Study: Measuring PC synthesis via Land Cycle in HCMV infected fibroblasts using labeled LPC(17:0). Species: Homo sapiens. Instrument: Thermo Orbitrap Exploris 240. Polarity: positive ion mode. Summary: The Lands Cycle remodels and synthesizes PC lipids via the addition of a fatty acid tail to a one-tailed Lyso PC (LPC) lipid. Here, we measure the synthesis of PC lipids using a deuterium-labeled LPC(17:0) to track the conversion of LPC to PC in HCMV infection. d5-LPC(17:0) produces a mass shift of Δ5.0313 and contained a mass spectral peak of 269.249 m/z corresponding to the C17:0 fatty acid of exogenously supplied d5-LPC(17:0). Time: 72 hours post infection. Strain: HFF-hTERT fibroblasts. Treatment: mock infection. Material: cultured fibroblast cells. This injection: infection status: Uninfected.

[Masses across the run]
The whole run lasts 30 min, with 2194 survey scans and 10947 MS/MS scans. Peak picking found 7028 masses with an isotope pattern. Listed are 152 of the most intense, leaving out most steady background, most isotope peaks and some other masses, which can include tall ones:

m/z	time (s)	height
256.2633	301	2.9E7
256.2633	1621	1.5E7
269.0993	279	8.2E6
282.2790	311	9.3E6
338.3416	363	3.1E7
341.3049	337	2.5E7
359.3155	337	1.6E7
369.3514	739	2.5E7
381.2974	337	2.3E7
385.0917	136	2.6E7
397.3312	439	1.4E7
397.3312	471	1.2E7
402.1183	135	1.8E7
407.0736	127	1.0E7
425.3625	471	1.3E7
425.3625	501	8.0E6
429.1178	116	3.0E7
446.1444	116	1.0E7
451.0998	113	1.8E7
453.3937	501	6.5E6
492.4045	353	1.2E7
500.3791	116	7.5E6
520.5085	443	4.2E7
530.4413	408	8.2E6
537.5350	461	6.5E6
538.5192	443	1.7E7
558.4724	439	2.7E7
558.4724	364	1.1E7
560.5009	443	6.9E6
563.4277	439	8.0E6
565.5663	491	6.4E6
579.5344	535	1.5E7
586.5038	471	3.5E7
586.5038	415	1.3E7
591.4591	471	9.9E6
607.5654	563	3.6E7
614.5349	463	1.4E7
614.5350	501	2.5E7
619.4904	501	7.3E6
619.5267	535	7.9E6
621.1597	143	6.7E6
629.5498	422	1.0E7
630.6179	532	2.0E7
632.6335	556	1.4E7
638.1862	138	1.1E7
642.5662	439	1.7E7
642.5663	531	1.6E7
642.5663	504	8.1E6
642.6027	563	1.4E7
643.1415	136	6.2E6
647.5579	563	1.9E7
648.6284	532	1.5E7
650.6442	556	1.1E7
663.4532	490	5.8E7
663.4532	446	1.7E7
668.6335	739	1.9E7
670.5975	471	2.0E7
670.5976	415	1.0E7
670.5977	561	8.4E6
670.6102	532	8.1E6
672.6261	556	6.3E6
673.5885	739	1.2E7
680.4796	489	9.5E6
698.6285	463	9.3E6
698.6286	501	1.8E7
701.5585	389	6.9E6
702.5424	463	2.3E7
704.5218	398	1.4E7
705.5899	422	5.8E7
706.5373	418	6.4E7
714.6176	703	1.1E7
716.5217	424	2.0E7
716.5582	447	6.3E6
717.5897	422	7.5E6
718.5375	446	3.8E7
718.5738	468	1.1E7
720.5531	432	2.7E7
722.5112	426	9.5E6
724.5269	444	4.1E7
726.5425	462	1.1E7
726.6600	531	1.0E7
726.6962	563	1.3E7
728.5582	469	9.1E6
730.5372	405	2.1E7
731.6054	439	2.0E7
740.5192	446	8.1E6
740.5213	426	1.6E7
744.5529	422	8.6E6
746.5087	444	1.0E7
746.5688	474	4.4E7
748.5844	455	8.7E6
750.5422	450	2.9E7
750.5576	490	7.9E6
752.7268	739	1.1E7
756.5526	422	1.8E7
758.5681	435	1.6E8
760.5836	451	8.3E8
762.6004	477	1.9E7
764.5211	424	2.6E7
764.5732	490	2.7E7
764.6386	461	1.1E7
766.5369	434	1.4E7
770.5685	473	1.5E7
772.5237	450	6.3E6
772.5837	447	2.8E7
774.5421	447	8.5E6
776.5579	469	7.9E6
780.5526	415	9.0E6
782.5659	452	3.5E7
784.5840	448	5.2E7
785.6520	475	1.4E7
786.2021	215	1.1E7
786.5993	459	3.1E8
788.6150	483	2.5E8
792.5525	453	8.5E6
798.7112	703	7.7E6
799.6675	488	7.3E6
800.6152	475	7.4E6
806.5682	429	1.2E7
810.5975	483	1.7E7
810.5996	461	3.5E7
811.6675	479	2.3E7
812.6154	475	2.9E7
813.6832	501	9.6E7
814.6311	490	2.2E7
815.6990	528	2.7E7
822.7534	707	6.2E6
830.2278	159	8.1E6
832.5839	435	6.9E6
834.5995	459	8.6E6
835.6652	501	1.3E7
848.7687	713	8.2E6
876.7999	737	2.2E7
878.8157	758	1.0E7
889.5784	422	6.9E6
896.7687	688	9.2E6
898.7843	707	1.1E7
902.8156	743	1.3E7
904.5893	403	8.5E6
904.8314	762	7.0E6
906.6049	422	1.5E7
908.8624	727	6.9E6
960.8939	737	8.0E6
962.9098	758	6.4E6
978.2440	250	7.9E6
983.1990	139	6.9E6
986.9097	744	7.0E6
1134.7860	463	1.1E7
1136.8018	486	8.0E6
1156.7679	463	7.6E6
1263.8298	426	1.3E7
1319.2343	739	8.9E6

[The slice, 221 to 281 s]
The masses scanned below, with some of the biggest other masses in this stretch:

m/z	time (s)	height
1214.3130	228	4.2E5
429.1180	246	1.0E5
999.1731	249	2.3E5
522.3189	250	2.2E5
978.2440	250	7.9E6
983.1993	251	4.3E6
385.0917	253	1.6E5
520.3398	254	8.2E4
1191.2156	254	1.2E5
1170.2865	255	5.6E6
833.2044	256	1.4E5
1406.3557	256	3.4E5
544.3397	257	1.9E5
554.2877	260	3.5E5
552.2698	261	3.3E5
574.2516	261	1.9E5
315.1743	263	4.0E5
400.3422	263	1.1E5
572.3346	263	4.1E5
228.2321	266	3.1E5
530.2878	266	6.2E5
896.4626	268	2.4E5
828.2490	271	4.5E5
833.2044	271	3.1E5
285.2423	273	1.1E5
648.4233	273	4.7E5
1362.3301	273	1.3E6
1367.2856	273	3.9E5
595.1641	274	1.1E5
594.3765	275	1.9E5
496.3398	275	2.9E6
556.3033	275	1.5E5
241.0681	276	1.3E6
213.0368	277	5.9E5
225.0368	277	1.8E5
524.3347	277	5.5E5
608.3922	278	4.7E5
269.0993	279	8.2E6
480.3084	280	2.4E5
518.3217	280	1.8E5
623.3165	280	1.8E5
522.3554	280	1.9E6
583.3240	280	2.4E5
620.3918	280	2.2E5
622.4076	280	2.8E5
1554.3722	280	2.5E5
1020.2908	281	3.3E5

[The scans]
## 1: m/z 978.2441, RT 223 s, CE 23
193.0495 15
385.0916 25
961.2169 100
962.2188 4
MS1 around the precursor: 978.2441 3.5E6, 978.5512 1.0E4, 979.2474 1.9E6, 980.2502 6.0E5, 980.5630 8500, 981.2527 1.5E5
Likely O=C1OCCOC(=O)c2ccc(cc2)C(=O)OCCOC(=O)c2ccc(cc2)C(=O)OCCOC(=O)c2ccc(cc2)C(=O)OCCOC(=O)c2ccc(cc2)C(=O)OCCOC(=O)c2ccc1cc2 (C50H40O20, [M+NH4]+). Estimated probability 0.80.
Peaks: m/z 961.2169 C50H41O20+ (loss of NH3); m/z 385.0916 C20H17O8+; m/z 193.0495 C10H9O4+
Possible structures for C50H40O20 [M+NH4]+ (probability): O=C1OCCOC(=O)c2ccc(cc2)C(=O)OCCOC(=O)c2ccc(cc2)C(=O)OCCOC(=O)c2ccc(cc2)C(=O)OCCOC(=O)c2ccc(cc2)C(=O)OCCOC(=O)c2ccc1cc2, p=80%; none of these, p=20%

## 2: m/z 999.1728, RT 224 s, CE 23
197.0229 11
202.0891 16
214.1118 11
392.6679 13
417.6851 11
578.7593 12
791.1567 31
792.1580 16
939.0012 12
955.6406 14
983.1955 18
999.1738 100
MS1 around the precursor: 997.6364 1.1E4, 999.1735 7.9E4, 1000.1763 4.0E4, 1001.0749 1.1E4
Elutes with scan 1, and the two masses fit one molecule, C50H40O20, as [M+NH4]+ there and [M+K]+ here. That would make the ion C50H40KO20+.

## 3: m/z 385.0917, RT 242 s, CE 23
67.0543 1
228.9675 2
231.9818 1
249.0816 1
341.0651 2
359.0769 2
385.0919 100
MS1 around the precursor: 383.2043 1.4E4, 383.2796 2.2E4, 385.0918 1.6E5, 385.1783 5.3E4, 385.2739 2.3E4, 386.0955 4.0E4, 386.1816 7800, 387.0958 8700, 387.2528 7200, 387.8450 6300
Ion formula probably C20H17O8+. A better scan would help confirm this. Estimated probability 0.85.
Peaks: m/z 385.0919 precursor; m/z 359.0769 C18H15O8+ (loss of C2H2); m/z 341.0651 C18H13O7+ (loss of C2H4O); m/z 67.0543 C5H7+

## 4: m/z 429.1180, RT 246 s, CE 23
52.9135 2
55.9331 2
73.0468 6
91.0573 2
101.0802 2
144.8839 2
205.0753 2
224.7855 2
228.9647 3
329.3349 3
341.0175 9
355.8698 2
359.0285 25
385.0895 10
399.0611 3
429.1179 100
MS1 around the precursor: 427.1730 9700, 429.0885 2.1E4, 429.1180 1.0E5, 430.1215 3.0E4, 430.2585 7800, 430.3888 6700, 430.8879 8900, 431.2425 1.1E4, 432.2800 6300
Reads as siloxane background ion. Estimated probability 0.95.

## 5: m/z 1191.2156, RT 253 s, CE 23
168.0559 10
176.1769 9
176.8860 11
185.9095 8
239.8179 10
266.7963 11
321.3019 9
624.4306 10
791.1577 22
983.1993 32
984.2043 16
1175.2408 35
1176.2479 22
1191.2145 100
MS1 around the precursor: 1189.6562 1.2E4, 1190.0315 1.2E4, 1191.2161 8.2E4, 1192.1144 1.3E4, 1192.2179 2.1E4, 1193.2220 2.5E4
Ion formula probably C60H48KO24+. Another ion of the same compound would help confirm this.

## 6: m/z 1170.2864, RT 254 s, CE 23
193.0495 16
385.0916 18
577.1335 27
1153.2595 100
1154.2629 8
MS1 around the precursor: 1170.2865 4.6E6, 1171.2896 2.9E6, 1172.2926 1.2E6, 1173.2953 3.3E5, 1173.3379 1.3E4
[M+NH4]+ of C60H48O24; best candidate, uncertain: O=C1OCCOC(=O)c2ccc(cc2)C(=O)OCCOC(=O)c2ccc(cc2)C(=O)OCCOC(=O)c2ccc(cc2)C(=O)OCCOC(=O)c2ccc(cc2)C(=O)OCCOC(=O)c2ccc(cc2)C(=O)OCCOC(=O)c2ccc1cc2. Estimated probability 0.67.
Peaks: m/z 1153.2595 C60H49O24+ (loss of NH3); m/z 385.0916 C20H17O8+; m/z 193.0495 C10H9O4+
Possible structures for C60H48O24 [M+NH4]+ (probability): O=C1OCCOC(=O)c2ccc(cc2)C(=O)OCCOC(=O)c2ccc(cc2)C(=O)OCCOC(=O)c2ccc(cc2)C(=O)OCCOC(=O)c2ccc(cc2)C(=O)OCCOC(=O)c2ccc(cc2)C(=O)OCCOC(=O)c2ccc1cc2, p=67%; none of these, p=33%

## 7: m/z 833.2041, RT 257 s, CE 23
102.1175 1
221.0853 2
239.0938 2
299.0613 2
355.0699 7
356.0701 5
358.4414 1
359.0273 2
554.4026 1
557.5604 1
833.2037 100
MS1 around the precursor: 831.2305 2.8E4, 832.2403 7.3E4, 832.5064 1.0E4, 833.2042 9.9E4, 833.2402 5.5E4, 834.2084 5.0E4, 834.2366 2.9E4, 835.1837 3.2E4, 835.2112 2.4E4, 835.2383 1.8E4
Reads as siloxane background ion. Estimated probability 0.95.

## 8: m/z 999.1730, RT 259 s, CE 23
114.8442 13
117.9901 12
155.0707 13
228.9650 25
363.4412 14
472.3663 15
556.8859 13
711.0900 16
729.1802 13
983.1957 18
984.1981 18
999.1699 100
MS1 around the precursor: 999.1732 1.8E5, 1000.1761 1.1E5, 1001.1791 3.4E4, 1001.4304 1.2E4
This mass peaks at the same time as that of scan 1, and the two masses fit one molecule, C50H40O20, as [M+NH4]+ there and [M+K]+ here. That would make the ion C50H40KO20+.

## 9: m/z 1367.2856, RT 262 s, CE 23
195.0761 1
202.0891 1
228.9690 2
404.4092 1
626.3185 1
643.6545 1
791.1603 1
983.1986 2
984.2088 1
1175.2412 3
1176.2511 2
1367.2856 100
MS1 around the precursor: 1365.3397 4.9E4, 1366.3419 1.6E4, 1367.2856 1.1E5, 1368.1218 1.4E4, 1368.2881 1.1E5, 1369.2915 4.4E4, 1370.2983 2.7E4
Tentatively O=C1OCCOC(=O)c2ccc(cc2)C(=O)OCCOC(=O)c2ccc(cc2)C(=O)OCCOC(=O)c2ccc(cc2)C(=O)OCCOC(=O)c2ccc(cc2)C(=O)OCCOC(=O)c2ccc(cc2)C(=O)OCCOC(=O)c2ccc(cc2)C(=O)OCCOC(=O)c2ccc1cc2 or a related isomer (C70H56O28, [M+Na]+). Another ion of the same compound would help confirm this. Estimated probability 0.50.

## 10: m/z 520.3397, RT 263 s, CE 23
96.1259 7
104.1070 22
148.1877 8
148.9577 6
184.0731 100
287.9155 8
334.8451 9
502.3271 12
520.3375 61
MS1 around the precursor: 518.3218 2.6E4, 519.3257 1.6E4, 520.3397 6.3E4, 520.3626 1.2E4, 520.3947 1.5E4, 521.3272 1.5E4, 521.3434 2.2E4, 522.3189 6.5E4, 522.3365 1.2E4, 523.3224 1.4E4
Level 3: LPC 18:2 | C26H50NO7P | [M+H]+.
Peaks: m/z 520.3375 precursor; m/z 184.0731 C5H15NO4P+; m/z 104.1070 C5H14NO+

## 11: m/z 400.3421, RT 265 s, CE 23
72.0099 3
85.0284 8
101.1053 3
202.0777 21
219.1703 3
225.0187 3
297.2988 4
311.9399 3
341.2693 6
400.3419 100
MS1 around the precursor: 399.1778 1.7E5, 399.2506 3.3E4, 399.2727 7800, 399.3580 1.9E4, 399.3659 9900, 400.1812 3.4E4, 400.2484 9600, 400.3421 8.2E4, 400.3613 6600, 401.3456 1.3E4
Ion formula C23H46NO4+; adduct and structure open. A better scan would help confirm this.

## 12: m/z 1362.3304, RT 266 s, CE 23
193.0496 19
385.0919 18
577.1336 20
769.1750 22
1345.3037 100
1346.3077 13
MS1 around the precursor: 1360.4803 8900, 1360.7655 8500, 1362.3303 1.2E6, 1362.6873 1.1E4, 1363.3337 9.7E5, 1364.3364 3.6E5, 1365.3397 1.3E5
Comes out with scan 9, and together they fit one molecule, C70H56O28, as [M+Na]+ there and [M+NH4]+ here. Tentatively O=C1OCCOC(=O)c2ccc(cc2)C(=O)OCCOC(=O)c2ccc(cc2)C(=O)OCCOC(=O)c2ccc(cc2)C(=O)OCCOC(=O)c2ccc(cc2)C(=O)OCCOC(=O)c2ccc(cc2)C(=O)OCCOC(=O)c2ccc(cc2)C(=O)OCCOC(=O)c2ccc1cc2 or a related isomer (C70H56O28, [M+NH4]+). Estimated probability 0.51.
Peaks: m/z 1345.3037 C70H57O28+ (loss of NH3); m/z 385.0919 C20H17O8+; m/z 193.0496 C10H9O4+
Possible structures for C70H56O28 [M+NH4]+ (probability): O=C1OCCOC(=O)c2ccc(cc2)C(=O)OCCOC(=O)c2ccc(cc2)C(=O)OCCOC(=O)c2ccc(cc2)C(=O)OCCOC(=O)c2ccc(cc2)C(=O)OCCOC(=O)c2ccc(cc2)C(=O)OCCOC(=O)c2ccc(cc2)C(=O)OCCOC(=O)c2ccc1cc2, p=18%; none of these, p=82%

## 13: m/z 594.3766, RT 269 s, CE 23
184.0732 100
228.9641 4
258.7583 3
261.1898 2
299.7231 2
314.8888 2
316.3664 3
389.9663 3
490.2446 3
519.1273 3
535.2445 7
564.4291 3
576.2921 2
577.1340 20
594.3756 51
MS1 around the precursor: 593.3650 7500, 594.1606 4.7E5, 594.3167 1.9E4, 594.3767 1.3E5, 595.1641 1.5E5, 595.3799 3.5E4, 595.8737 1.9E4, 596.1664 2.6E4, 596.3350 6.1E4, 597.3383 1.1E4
A weak lead: PC 21:1;O, C29H56NO9P, [M+H]+. A better scan would help confirm this. Estimated probability 0.59. The spectrum may be mixed.
Peaks: m/z 594.3756 precursor; m/z 184.0732 C5H15NO4P+

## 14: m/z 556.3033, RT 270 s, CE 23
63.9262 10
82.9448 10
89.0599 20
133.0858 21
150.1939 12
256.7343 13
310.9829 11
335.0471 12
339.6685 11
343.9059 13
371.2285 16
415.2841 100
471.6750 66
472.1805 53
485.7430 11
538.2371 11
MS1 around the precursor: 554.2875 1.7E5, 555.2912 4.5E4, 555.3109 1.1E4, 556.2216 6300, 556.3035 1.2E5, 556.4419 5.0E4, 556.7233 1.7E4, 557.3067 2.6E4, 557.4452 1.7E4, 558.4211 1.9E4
Ion formula probably C28H47NO8P+. A better scan would help confirm this. Some main peaks are unassigned, so the spectrum may be mixed.

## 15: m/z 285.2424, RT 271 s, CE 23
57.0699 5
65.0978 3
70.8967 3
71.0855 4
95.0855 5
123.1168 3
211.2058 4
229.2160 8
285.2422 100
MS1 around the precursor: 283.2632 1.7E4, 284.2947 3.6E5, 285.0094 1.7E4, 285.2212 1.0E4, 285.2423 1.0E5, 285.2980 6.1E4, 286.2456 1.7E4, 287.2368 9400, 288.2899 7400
Ion formula C17H33O3+; adduct and structure open. Estimated probability 0.99.
Peaks: m/z 285.2422 precursor; m/z 229.2160 C14H29O2+ (loss of C3H4O); m/z 211.2058 C14H27O+ (loss of C3H6O2); m/z 123.1168 C9H15+ (loss of C8H18O3); m/z 95.0855 C7H11+ (loss of C10H22O3); m/z 71.0855 C5H11+; m/z 57.0699 C4H9+

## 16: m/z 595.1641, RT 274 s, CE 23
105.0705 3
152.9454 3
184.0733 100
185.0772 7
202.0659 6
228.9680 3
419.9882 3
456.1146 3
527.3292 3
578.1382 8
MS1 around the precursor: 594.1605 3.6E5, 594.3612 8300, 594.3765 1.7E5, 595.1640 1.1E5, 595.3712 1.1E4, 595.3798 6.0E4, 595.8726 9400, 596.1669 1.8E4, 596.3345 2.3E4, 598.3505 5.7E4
Ranked ion formulas (unconfirmed): C21H32N4O14P+, score 0.08. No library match.

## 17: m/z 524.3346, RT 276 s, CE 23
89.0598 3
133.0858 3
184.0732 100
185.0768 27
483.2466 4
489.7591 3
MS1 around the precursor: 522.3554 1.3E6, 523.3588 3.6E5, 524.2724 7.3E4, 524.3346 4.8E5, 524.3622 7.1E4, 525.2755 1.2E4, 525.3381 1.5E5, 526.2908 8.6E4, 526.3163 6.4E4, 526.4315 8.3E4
Ion formula probably C25H51NO8P+. Estimated probability 0.85. Class: Glycerophospholipids.
Peaks: m/z 184.0732 C5H15NO4P+

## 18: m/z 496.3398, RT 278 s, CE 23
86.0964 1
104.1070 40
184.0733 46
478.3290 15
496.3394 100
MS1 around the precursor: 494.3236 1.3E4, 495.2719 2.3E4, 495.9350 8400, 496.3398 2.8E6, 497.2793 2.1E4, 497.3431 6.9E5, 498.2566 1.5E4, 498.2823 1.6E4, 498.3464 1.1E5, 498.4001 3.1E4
[M+H]+ of LPC 16:0, C24H50NO7P (rule-based lipid annotation).
Peaks: m/z 496.3394 precursor; m/z 478.3290 C24H49NO6P+ (loss of H2O); m/z 184.0733 C5H15NO4P+; m/z 104.1070 C5H14NO+

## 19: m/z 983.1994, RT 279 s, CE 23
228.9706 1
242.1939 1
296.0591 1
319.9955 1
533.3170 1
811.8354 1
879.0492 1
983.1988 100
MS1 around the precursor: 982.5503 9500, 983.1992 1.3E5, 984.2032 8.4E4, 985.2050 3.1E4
This mass peaks at the same time as that of scan 1, and the two masses fit one molecule, C50H40O20, as [M+NH4]+ there and [M+Na]+ here. That would make the ion C50H40NaO20+.

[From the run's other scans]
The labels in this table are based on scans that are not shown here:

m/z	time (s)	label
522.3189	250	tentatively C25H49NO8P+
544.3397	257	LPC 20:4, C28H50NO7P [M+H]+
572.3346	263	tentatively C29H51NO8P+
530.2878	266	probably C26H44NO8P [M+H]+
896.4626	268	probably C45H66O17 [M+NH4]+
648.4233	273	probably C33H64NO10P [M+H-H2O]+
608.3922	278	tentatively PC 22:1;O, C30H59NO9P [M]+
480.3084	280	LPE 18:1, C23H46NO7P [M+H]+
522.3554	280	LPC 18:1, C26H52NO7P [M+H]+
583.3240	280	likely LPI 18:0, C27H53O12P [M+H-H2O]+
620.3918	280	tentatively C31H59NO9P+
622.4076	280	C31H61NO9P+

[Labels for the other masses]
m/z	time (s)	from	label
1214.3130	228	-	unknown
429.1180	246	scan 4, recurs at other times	probably a siloxane background ion (perhaps background, or a peak's tail)
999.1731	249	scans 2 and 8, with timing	probably [M+K]+ of the molecule that gives 978.2440 (C50H40O20), usually a lab contaminant
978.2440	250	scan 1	likely O=C1OCCOC(=O)c2ccc(cc2)C(=O)OCCOC(=O)c2ccc(cc2)C(=O)OCCOC(=O)c2ccc(cc2)C(=O)OCCOC(=O)c2ccc(cc2)C(=O)OCCOC(=O)c2ccc1cc2, C50H40O20 [M+NH4]+, usually a lab contaminant
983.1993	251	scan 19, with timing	probably [M+Na]+ of the molecule that gives 978.2440 (C50H40O20), usually a lab contaminant
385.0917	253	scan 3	tentatively C20H17O8+
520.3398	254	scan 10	LPC 18:2, C26H50NO7P [M+H]+
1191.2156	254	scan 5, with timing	probably [M+K]+ of the molecule that gives 1170.2865 (C60H48O24)
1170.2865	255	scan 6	tentatively O=C1OCCOC(=O)c2ccc(cc2)C(=O)OCCOC(=O)c2ccc(cc2)C(=O)OCCOC(=O)c2ccc(cc2)C(=O)OCCOC(=O)c2ccc(cc2)C(=O)OCCOC(=O)c2ccc(cc2)C(=O)OCCOC(=O)c2ccc1cc2, C60H48O24 [M+NH4]+
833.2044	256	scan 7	probably a siloxane background ion
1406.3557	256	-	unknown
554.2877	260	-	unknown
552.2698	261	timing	probably [M+Na]+ of the molecule that gives 530.2878 (C26H44NO8P)
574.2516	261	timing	probably [M+2Na-H]+ of the molecule that gives 530.2878 (C26H44NO8P)
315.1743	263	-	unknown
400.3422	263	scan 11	probably C23H46NO4+
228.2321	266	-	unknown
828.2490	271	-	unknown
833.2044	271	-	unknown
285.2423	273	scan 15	C17H33O3+
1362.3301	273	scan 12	tentatively O=C1OCCOC(=O)c2ccc(cc2)C(=O)OCCOC(=O)c2ccc(cc2)C(=O)OCCOC(=O)c2ccc(cc2)C(=O)OCCOC(=O)c2ccc(cc2)C(=O)OCCOC(=O)c2ccc(cc2)C(=O)OCCOC(=O)c2ccc(cc2)C(=O)OCCOC(=O)c2ccc1cc2 or an isomer, C70H56O28 [M+NH4]+
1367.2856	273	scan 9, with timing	probably [M+Na]+ of the molecule that gives 1362.3301 (C70H56O28)
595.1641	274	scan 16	unknown
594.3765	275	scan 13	tentatively PC 21:1;O, C29H56NO9P [M+H]+ (the spectrum may be mixed)
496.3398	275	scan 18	LPC 16:0, C24H50NO7P [M+H]+
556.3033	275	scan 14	tentatively C28H47NO8P+ (the spectrum may be mixed)
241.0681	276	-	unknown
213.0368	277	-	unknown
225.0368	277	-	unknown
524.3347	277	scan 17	tentatively C25H51NO8P+
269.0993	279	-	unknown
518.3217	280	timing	probably [M+Na]+ of the molecule that gives 496.3398 (LPC 16:0)
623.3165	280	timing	probably [M+Na]+ of the molecule that gives 583.3240 (likely LPI 18:0)
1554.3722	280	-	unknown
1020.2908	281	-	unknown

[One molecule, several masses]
- At 250 s, 3 masses probably come from one molecule, likely O=C1OCCOC(=O)c2ccc(cc2)C(=O)OCCOC(=O)c2ccc(cc2)C(=O)OCCOC(=O)c2ccc(cc2)C(=O)OCCOC(=O)c2ccc(cc2)C(=O)OCCOC(=O)c2ccc1cc2 (C50H40O20), usually a lab contaminant: 978.2440 [M+NH4]+, 983.1993 [M+Na]+ and 999.1731 [M+K]+.
- At 255 s, 2 masses probably come from one molecule, tentatively O=C1OCCOC(=O)c2ccc(cc2)C(=O)OCCOC(=O)c2ccc(cc2)C(=O)OCCOC(=O)c2ccc(cc2)C(=O)OCCOC(=O)c2ccc(cc2)C(=O)OCCOC(=O)c2ccc(cc2)C(=O)OCCOC(=O)c2ccc1cc2 (C60H48O24): 1170.2865 [M+NH4]+ and 1191.2156 [M+K]+.
- At 266 s, 3 masses probably come from one molecule, C26H44NO8P: 530.2878 [M+H]+, 552.2698 [M+Na]+ and 574.2516 [M+2Na-H]+.
- At 273 s, 2 masses probably come from one molecule, tentatively O=C1OCCOC(=O)c2ccc(cc2)C(=O)OCCOC(=O)c2ccc(cc2)C(=O)OCCOC(=O)c2ccc(cc2)C(=O)OCCOC(=O)c2ccc(cc2)C(=O)OCCOC(=O)c2ccc(cc2)C(=O)OCCOC(=O)c2ccc(cc2)C(=O)OCCOC(=O)c2ccc1cc2 or an isomer (C70H56O28): 1362.3301 [M+NH4]+ and 1367.2856 [M+Na]+.
- At 275 s, 2 masses probably come from one molecule, LPC 16:0 (C24H50NO7P): 496.3398 [M+H]+ and 518.3217 [M+Na]+.
- At 280 s, 2 masses probably come from one molecule, likely LPI 18:0 (C27H53O12P): 583.3240 [M+H-H2O]+ and 623.3165 [M+Na]+.